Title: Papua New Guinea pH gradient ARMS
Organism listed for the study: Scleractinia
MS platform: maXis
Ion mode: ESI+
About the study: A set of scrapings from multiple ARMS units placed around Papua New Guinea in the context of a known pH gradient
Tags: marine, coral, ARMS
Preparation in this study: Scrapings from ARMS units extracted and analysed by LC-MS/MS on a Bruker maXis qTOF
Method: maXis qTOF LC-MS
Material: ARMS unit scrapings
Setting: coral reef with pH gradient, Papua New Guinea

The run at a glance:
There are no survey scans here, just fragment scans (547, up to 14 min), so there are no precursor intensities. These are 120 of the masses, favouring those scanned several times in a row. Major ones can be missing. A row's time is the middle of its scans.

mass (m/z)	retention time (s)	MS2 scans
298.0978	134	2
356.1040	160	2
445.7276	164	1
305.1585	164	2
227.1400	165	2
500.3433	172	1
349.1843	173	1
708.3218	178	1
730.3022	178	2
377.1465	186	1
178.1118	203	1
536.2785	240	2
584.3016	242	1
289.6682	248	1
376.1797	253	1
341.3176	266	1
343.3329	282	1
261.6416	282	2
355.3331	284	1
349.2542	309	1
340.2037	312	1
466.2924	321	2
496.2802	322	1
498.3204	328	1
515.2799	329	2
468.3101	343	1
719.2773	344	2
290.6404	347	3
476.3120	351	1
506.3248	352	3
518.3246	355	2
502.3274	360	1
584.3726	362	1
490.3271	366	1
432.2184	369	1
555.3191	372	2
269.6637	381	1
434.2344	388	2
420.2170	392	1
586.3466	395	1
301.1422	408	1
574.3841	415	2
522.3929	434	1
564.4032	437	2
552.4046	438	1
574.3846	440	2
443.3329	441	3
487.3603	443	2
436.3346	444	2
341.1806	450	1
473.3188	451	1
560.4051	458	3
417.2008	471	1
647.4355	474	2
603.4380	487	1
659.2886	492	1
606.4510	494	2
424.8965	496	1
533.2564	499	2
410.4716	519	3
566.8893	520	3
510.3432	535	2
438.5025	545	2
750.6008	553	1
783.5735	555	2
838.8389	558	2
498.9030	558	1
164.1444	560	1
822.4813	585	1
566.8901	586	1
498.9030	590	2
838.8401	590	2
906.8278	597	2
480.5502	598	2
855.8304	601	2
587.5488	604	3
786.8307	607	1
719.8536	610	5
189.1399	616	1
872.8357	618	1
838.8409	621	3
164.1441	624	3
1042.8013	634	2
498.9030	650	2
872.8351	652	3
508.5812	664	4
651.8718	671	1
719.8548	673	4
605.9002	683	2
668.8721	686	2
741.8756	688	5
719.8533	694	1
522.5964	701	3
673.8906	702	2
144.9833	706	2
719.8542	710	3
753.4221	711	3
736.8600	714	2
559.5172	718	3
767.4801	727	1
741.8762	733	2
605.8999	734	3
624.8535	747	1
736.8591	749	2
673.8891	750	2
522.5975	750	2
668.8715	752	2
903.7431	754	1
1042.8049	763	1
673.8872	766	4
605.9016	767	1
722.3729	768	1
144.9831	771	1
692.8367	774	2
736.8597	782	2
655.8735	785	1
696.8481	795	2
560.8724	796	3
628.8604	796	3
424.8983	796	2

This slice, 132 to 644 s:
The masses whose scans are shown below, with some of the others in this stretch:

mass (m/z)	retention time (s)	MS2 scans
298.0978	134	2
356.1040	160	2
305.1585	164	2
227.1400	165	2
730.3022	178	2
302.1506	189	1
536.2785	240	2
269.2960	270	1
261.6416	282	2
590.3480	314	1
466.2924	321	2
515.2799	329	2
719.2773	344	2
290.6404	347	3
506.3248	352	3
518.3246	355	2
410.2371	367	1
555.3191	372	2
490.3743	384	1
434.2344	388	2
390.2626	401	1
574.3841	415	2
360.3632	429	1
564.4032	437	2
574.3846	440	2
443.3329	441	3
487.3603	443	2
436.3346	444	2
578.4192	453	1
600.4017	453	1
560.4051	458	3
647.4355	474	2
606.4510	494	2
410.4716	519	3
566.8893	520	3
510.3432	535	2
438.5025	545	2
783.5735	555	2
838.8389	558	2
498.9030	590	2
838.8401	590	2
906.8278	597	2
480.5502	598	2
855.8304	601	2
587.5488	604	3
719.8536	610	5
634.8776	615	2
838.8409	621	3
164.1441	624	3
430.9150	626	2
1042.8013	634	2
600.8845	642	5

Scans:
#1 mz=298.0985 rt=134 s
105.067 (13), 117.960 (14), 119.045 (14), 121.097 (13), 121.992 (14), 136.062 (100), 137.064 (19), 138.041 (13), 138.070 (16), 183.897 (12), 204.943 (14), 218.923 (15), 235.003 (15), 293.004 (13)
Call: Ion C11H16N5O3S+, likely [M+H]+ of C11H15N5O3S; structure open. This scan alone may not settle the call. Confidence 0.78.
Assigned peaks: 136.062 C5H6N5+; 121.992 C2H4NO3S+; 119.045 C3H7N2O3+; 117.960 C2NO3S+; 105.067 C3H9N2O2+

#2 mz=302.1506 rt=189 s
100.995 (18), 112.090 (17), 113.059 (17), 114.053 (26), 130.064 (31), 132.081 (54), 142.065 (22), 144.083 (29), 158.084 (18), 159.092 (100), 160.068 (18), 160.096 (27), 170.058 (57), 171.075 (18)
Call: Tentatively trp-pro, NC(Cc1c[nH]c2ccccc12)C(=O)N1CCCC1C(=O)O or a related isomer (C16H19N3O3, [M+H]+). Confidence 0.69.
Chance of each structure for C16H19N3O3 [M+H]+: 0.43 trp-pro, NC(Cc1c[nH]c2ccccc12)C(=O)N1CCCC1C(=O)O; 0.04 NC(Cc1cc2ccccc2[nH]1)C(=O)N1CCCC1C(=O)O; 0.53 other
Assigned peaks: 171.075 C7H11N2O3+; 170.058 C11H8NO+; 159.092 C10H11N2+; 142.065 C10H8N+; 132.081 C9H10N+; 130.064 C9H8N+; 114.053 C5H8NO2+; 113.059 C6H9O2+

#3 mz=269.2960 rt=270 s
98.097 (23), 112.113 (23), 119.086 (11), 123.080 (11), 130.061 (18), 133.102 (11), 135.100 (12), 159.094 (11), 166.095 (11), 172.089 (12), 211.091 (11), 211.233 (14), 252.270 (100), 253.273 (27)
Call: Best ion formula, uncertain: C17H37N2+.

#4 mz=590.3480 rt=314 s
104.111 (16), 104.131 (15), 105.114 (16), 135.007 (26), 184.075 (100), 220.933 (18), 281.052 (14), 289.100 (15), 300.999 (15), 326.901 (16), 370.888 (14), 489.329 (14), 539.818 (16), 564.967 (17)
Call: Best ion formula, uncertain: C29H53NO9P+. This scan alone may not settle the call.

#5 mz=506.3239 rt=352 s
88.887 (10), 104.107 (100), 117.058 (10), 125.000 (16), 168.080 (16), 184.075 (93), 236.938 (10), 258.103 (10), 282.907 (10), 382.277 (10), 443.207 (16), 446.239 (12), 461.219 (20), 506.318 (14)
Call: Best ion formula, uncertain: C25H49NO7P+. Confidence 0.60.
Assigned peaks: 506.318 precursor; 184.075 C12H10NO+; 168.080 C12H10N+; 125.000 C2H6O4P+; 104.107 C5H14NO+

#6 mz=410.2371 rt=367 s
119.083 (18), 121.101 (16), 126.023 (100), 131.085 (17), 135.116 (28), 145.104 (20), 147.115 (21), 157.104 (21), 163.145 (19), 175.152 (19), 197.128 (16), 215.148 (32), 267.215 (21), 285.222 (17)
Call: Likely the lipid FA 20:5 amide of taurine (C22H35NO4S, [M+H]+). Confidence 0.82.
Assigned peaks: 267.215 C17H31S+; 215.148 C12H23OS+; 175.152 C10H23S+; 157.104 C9H17S+; 147.115 C11H15+; 145.104 C8H17S+; 135.116 C10H15+; 131.085 C10H11+; 126.023 C2H8NO3S+; 121.101 C9H13+; 119.083 C9H11+

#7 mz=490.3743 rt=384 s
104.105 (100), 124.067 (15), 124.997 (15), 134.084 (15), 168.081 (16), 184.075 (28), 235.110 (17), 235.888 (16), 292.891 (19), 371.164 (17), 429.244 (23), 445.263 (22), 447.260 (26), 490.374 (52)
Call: Best ion formula, uncertain: C26H52NO7+. This scan alone may not settle the call. Some main peaks are unassigned, so the spectrum may be mixed.

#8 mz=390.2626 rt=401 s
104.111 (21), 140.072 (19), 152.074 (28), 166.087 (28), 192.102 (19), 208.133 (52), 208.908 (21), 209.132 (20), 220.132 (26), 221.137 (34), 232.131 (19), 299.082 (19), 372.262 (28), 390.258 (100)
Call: Best ion formula, uncertain: C23H36NO4+.

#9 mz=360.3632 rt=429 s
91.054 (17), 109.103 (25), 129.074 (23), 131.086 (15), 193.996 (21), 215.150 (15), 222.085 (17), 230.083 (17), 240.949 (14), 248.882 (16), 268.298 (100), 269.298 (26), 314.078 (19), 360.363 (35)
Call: Tentatively Cetalkonium, CCCCCCCCCCCCCCCC[N+](C)(C)Cc1ccccc1 or a related isomer (C25H46N, [M]+). Some main peaks are unassigned, so the spectrum may be mixed.

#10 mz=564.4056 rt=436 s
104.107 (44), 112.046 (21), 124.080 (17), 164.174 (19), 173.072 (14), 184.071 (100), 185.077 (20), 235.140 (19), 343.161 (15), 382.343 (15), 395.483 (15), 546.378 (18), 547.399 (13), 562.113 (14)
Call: Ion formula C29H59NO7P+; adduct and structure open. This scan alone may not settle the call.

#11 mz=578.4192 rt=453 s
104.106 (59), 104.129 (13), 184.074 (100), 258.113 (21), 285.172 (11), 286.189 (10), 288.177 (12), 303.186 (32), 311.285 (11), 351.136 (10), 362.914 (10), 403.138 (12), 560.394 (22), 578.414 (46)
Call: Likely the lipid LPC 22:1 (C30H60NO7P, [M+H]+). Confidence 0.75.
Assigned peaks: 578.414 precursor; 104.106 C5H14NO+

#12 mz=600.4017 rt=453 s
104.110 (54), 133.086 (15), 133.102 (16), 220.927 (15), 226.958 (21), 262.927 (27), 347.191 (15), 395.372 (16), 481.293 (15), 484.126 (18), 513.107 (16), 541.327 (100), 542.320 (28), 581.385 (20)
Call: Comes out with scan 11, and the two masses fit one molecule, C30H60NO7P, as [M+H]+ there and [M+Na]+ here. Tentatively the lipid LPC 22:1 (C30H60NO7P, [M+Na]+). This ion alone may not settle the call. Confidence 0.65.
Assigned peaks: 542.320 C26H50NNaO7P+; 541.327 C27H51NaO7P+; 133.102 C10H13+

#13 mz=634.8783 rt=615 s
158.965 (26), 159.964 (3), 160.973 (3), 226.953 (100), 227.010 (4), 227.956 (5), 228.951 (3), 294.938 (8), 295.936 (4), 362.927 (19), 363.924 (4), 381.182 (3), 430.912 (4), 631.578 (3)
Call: Reads as salt cluster ion. Confidence 0.80.

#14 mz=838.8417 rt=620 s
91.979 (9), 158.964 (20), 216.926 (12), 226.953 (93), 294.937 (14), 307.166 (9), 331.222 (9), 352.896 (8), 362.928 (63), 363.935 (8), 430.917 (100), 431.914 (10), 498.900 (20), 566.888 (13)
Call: Reads as salt cluster ion. Confidence 0.71.

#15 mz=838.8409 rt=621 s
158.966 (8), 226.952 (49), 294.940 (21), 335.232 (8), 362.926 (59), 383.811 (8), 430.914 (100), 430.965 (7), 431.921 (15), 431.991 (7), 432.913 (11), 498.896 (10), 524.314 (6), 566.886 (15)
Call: Reads as salt cluster ion. This scan alone may not settle the call. Confidence 0.91.

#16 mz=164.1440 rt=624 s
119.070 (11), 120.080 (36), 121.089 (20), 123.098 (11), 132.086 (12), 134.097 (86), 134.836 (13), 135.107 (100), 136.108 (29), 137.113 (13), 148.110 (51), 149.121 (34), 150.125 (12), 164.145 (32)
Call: Ion C11H18N+, likely [M+H]+ of C11H17N; structure open.

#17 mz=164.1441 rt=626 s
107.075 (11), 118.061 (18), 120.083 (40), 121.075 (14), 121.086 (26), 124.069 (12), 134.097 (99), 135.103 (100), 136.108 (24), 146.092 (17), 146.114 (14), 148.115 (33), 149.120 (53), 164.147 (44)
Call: Ion C11H18N+, likely [M+H]+ of C11H17N; structure open. Confidence 0.92. Likely class: Pyridines and derivatives. This scan alone may not settle the call.
Assigned peaks: 134.097 C9H12N+

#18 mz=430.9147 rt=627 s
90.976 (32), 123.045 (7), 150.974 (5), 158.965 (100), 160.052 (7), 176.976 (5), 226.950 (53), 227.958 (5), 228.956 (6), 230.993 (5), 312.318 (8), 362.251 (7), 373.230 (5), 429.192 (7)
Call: Reads as salt cluster ion. Confidence 0.80.

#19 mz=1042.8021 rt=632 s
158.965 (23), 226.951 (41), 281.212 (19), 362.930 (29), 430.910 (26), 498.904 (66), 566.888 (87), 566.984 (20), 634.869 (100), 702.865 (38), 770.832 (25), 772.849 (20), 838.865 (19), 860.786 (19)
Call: Best ion formula, uncertain: C64H109NNaO8+. This ion alone may not settle the call. Some main peaks are unassigned, so the spectrum may be mixed.

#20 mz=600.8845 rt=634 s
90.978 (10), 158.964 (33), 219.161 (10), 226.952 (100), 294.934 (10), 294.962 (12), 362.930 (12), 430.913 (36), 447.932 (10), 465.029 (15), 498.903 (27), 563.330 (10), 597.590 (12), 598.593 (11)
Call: Reads as inorganic or metal-containing ion. This scan alone may not settle the call. Confidence 0.78.

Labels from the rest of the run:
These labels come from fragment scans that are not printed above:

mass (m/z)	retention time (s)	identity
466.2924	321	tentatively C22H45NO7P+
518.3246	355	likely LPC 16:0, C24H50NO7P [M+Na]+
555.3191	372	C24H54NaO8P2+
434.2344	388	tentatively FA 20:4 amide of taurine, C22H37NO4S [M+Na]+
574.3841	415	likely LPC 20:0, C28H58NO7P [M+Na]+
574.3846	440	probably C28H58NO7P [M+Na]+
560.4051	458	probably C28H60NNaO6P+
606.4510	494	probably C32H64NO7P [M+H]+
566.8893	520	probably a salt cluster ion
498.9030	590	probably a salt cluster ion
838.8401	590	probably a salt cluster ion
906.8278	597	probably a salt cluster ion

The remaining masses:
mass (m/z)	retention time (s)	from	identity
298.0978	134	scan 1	probably C11H15N5O3S [M+H]+
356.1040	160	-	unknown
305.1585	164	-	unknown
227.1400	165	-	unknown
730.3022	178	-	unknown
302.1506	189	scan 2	tentatively trp-pro or an isomer, C16H19N3O3 [M+H]+
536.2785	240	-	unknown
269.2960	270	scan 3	tentatively C17H37N2+
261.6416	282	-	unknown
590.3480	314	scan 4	tentatively C29H53NO9P+
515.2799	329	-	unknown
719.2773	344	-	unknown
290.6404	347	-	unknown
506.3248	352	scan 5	tentatively C25H49NO7P+
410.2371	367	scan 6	likely FA 20:5 amide of taurine, C22H35NO4S [M+H]+
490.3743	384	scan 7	tentatively C26H52NO7+ (the spectrum may be mixed)
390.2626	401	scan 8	tentatively C23H36NO4+
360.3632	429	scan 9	tentatively Cetalkonium or an isomer, C25H46N [M]+ (the spectrum may be mixed), usually a lab contaminant
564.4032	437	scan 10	probably C29H59NO7P+
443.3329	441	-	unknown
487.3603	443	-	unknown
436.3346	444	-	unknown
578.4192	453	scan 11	likely LPC 22:1, C30H60NO7P [M+H]+
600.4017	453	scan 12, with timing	probably [M+Na]+ of the molecule that gives 578.4192 (likely LPC 22:1)
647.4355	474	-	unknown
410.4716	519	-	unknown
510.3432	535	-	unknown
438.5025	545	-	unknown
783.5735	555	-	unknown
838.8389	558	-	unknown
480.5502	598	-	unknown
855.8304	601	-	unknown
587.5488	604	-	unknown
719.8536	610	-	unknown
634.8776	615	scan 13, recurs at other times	probably a salt cluster ion (perhaps background, or a peak's tail)
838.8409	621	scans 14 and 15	probably a salt cluster ion
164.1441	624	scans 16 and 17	probably C11H17N [M+H]+
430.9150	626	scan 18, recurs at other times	probably a salt cluster ion (perhaps background, or a peak's tail)
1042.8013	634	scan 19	tentatively C64H109NNaO8+ (the spectrum may be mixed)
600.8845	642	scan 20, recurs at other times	probably an inorganic or metal-containing ion (perhaps background, or a peak's tail)

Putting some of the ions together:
- At 453 s, 2 masses probably come from one molecule, likely LPC 22:1 (C30H60NO7P): 578.4192 [M+H]+ and 600.4017 [M+Na]+.